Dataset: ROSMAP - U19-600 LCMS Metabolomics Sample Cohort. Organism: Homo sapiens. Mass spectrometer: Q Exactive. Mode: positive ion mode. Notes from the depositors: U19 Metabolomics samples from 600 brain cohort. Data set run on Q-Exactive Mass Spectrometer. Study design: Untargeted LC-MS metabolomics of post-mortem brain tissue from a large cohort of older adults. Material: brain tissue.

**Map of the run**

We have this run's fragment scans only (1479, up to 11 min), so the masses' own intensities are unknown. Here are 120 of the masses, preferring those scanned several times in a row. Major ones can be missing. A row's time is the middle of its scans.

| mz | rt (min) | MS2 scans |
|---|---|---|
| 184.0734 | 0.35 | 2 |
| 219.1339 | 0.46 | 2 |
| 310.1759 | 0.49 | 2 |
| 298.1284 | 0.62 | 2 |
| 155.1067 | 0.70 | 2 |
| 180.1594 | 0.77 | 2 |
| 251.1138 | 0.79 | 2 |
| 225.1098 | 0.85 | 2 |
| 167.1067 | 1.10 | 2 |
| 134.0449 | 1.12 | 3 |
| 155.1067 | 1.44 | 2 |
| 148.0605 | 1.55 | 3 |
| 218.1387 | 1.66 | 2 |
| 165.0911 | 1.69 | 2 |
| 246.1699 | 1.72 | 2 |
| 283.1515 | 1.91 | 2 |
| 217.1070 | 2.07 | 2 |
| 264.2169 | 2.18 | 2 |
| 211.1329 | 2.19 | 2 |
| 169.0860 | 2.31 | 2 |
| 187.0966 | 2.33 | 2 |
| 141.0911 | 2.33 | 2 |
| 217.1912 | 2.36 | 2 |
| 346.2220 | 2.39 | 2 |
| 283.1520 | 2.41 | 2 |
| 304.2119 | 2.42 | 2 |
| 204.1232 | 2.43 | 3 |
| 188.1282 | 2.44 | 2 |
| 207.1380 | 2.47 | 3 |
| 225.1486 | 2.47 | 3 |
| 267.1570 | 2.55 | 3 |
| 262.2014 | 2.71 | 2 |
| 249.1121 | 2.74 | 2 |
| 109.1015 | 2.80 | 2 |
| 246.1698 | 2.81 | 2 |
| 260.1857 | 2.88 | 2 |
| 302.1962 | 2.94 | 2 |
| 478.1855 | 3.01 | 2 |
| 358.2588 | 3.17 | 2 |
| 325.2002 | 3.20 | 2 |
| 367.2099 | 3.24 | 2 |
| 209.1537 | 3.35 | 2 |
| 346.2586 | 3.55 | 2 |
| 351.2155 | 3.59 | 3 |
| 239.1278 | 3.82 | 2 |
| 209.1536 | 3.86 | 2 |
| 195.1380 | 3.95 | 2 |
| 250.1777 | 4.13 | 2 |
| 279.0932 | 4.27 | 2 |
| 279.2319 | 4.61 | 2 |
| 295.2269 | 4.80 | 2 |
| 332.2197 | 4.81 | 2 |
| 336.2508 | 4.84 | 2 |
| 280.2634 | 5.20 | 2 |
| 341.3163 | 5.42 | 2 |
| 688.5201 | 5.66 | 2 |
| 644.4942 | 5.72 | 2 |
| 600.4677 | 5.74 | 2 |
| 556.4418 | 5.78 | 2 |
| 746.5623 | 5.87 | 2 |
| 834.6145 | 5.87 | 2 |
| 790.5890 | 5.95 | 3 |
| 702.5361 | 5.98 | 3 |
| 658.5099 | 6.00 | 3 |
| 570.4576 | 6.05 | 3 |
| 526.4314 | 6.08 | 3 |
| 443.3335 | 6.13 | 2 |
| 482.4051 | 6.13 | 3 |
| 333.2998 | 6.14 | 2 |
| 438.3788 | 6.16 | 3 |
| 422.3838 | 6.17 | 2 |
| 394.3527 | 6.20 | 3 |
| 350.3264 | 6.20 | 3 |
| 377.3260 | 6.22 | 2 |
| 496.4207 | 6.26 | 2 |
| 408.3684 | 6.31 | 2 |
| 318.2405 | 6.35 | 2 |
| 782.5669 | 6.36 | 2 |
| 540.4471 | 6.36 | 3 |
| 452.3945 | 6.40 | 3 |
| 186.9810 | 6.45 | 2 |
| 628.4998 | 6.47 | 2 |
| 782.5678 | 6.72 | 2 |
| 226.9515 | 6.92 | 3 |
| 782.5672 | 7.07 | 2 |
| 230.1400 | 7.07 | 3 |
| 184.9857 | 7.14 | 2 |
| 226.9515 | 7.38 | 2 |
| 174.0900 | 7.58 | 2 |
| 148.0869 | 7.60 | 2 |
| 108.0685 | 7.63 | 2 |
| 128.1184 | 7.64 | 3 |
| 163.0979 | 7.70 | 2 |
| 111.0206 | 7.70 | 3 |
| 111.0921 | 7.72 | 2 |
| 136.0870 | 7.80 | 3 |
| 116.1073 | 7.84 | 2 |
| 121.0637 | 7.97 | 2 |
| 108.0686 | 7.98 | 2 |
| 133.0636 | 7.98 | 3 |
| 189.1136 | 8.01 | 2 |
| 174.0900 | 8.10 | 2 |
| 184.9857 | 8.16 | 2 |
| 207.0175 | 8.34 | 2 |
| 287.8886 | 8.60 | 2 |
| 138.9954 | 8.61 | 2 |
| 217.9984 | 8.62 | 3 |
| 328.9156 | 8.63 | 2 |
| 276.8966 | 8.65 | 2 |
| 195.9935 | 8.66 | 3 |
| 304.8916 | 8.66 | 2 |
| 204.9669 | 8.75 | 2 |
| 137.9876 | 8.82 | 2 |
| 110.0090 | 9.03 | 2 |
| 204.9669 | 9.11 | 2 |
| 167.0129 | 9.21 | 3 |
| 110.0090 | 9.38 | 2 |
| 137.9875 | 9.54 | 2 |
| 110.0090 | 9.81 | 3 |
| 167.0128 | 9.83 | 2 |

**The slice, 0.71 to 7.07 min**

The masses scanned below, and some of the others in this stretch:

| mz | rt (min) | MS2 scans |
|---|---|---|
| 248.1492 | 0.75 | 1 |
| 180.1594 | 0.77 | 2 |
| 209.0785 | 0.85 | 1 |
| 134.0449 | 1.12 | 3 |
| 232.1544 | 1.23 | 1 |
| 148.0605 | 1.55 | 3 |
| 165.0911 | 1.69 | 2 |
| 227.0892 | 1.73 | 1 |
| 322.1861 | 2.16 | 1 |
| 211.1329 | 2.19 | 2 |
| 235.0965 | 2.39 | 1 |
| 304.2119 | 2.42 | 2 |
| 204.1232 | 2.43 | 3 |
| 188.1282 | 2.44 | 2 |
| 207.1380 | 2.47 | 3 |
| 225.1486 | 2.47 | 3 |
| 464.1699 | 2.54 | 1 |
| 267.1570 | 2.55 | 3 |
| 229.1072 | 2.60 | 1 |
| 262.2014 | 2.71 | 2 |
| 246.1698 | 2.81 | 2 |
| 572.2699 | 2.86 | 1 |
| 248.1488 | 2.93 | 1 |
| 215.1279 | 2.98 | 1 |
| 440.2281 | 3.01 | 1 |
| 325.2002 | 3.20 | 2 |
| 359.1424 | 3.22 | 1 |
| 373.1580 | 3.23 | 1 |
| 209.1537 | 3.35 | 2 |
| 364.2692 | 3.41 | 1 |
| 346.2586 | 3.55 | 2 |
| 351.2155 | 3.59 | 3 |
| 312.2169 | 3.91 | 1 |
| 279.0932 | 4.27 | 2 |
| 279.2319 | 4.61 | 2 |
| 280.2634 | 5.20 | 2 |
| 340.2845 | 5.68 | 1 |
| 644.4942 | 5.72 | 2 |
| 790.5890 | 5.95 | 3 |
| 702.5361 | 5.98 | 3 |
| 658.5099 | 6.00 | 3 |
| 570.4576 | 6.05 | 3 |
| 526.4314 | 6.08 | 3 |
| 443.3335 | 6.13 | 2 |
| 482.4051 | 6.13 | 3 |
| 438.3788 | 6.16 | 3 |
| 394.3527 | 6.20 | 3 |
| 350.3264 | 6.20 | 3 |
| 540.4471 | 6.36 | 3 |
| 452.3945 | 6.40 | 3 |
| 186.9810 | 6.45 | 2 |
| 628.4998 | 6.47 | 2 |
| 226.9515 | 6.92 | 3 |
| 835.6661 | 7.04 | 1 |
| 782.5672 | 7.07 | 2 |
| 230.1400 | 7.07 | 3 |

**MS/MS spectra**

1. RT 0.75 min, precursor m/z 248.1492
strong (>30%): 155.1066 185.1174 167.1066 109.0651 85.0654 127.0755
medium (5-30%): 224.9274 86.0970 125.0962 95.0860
The ion is C11H22NO5+.

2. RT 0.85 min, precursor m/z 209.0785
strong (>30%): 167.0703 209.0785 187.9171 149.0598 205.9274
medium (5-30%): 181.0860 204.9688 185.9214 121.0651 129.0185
Likely formula C9H14O4 ([M+Na]+, ion C9H14NaO4+). Another ion of the same compound would help confirm this.

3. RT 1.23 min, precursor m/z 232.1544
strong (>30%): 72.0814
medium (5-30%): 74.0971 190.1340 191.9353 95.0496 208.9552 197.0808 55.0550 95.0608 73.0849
Tentative composition C11H22NO4+.

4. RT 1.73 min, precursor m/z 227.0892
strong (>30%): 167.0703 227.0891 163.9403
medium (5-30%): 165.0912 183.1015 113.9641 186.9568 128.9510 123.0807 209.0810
Likely formula C9H16O5 ([M+Na]+, ion C9H16NaO5+). Another ion of the same compound would help confirm this.

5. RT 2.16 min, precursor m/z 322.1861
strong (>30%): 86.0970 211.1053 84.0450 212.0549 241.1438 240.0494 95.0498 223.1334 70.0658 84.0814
Small ions: 95.0498 C6H7O+, 86.0970 C5H12N+, 84.0814 C5H10N+, 84.0450 C4H6NO+. Tentative formulas, best first: C14H28NO7+, score 0.64.

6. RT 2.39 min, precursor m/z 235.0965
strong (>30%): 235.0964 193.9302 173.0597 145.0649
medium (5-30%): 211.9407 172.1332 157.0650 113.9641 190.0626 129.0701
The ion is C13H15O4+.

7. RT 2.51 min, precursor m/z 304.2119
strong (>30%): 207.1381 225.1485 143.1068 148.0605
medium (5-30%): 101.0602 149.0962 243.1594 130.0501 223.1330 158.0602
Tentative composition C15H30NO5+.

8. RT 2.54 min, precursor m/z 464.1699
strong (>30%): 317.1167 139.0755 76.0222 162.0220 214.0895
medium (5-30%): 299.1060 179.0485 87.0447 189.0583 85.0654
Likely formula C18H29N3O9S ([M+H]+, ion C18H30N3O9S+). Likely class: Carboxylic acids and derivatives.

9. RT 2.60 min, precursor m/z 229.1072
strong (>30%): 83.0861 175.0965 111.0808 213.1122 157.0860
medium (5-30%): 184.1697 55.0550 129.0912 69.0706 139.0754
The ion is C11H17O5+.

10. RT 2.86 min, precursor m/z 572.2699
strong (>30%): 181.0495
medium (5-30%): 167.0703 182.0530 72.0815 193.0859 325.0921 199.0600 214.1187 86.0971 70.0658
Likely formula C27H38O12 ([M+NH4]+, ion C27H42NO12+).

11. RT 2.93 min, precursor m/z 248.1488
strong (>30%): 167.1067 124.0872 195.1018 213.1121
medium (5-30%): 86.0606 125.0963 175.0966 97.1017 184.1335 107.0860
The ion is C11H22NO5+.

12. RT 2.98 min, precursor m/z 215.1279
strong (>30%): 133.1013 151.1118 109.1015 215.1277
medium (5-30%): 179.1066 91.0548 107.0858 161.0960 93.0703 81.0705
The ion is C11H19O4+.

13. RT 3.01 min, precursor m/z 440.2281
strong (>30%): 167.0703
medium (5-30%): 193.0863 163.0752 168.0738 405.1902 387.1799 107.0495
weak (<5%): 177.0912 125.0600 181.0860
Likely formula C22H30O8 ([M+NH4]+, ion C22H34NO8+).
Candidates for C22H30O8 [M+NH4]+, with the chance of each: 5,5'-Dimethoxysecoisolariciresinol, COc1cc(CC(CO)C(CO)Cc2cc(OC)c(O)c(OC)c2)cc(OC)c1O (0.34); COc1cc(CC(O)C(O)CC(O)CCc2cc(OC)c(O)c(OC)c2)ccc1O (0.05); none of these (0.61)

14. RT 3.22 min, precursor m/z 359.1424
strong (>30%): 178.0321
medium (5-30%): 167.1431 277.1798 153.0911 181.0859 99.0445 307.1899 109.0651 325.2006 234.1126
Small ions: 167.1431 C11H19O+, 109.0651 C7H9O+, 99.0445 C5H7O2+. Tentative formulas, best first: C19H23N2O3S+, score 0.62. If right, neutral C19H22N2O3S, [M+H]+.

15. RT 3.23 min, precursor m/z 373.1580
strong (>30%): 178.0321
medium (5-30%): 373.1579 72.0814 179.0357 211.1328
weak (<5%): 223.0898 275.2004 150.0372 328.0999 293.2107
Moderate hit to Desacetyldiltiazem, c1ccc2c(c1)SC(c1ccc(OC)cc1)C(O)C(=O)N2CCN(C)C; C20H24N2O3S as [M+H]+. The formula is firmer than the structure.

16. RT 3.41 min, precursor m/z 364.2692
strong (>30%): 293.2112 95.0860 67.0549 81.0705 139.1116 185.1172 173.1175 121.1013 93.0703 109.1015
Likely formula C18H34O6 ([M+NH4]+, ion C18H38NO6+).

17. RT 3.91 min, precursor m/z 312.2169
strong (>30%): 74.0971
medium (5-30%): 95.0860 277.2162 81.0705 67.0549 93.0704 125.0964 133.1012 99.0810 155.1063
The ion is C17H30NO4+.

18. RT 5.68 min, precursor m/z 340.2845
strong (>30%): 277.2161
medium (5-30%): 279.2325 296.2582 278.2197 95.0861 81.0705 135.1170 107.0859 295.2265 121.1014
The ion is C20H38NO3+.

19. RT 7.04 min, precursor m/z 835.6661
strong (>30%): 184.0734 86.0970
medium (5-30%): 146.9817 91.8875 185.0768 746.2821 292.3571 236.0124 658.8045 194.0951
The ion is C47H93N2NaO6P+. Another ion of the same compound would help confirm this.

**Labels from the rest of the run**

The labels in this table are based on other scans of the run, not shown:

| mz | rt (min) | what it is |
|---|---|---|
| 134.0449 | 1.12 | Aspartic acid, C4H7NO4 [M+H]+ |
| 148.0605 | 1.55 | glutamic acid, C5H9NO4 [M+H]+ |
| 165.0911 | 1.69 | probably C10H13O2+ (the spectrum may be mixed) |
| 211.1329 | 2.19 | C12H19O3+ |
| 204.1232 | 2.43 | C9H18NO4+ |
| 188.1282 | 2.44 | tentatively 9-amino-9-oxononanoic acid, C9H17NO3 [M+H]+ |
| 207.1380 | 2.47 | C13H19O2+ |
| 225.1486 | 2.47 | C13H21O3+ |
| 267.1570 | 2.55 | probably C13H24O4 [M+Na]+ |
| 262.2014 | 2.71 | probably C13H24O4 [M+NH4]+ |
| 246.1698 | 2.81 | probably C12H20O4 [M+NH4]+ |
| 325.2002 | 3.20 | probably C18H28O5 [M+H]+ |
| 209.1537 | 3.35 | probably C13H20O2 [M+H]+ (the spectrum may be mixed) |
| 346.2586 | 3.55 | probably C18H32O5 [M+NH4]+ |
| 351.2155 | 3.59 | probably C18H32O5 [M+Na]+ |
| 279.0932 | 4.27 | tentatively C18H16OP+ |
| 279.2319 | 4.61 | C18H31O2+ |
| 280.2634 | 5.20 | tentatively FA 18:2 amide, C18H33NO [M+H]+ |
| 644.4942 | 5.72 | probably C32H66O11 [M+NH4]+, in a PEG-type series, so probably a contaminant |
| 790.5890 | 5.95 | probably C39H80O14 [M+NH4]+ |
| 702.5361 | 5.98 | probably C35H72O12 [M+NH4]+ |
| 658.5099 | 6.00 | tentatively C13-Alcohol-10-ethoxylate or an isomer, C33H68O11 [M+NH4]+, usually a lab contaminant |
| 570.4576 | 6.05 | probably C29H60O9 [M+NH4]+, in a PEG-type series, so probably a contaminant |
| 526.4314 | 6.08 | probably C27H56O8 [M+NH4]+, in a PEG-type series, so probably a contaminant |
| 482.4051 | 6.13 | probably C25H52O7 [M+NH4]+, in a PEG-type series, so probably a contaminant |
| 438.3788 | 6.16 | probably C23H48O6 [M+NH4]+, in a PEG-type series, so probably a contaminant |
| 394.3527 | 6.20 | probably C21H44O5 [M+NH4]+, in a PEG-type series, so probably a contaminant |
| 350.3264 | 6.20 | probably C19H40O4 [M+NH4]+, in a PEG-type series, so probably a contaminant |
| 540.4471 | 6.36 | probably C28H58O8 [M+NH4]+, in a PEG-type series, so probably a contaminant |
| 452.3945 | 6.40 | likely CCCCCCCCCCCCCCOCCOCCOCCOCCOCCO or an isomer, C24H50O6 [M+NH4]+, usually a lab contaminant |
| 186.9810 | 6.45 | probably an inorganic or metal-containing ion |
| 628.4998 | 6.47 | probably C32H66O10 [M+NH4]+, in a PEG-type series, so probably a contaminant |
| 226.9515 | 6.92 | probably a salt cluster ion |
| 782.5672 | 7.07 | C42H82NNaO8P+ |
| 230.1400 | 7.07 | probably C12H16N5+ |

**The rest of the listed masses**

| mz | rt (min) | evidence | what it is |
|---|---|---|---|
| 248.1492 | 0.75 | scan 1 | C11H22NO5+ |
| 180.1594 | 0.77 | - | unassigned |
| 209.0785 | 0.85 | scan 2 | probably C9H14O4 [M+Na]+ |
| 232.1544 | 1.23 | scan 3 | tentatively C11H22NO4+ |
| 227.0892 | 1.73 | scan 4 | probably C9H16O5 [M+Na]+ |
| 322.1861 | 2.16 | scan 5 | unassigned |
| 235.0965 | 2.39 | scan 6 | C13H15O4+ |
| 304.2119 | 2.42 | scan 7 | tentatively C15H30NO5+ |
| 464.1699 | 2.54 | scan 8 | probably C18H29N3O9S [M+H]+ |
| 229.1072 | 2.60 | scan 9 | C11H17O5+ |
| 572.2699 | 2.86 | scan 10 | probably C27H38O12 [M+NH4]+ |
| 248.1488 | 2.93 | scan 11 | C11H22NO5+ |
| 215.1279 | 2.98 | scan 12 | C11H19O4+ |
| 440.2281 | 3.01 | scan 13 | probably C22H30O8 [M+NH4]+ |
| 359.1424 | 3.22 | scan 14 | unassigned |
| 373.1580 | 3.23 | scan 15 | tentatively Desacetyldiltiazem or an isomer, C20H24N2O3S [M+H]+ |
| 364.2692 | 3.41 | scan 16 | probably C18H34O6 [M+NH4]+ |
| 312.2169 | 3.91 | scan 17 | C17H30NO4+ |
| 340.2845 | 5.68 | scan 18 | C20H38NO3+ |
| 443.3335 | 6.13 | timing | probably [M+Na]+ of the molecule that gives 438.3788 (C23H48O6), in a PEG-type series, so probably a contaminant |
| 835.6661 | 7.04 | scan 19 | probably C47H93N2NaO6P+ |

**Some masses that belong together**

- At 6.16 min, 2 masses probably come from one molecule, C23H48O6, in a PEG-type series, so probably a contaminant: 438.3788 [M+NH4]+ and 443.3335 [M+Na]+.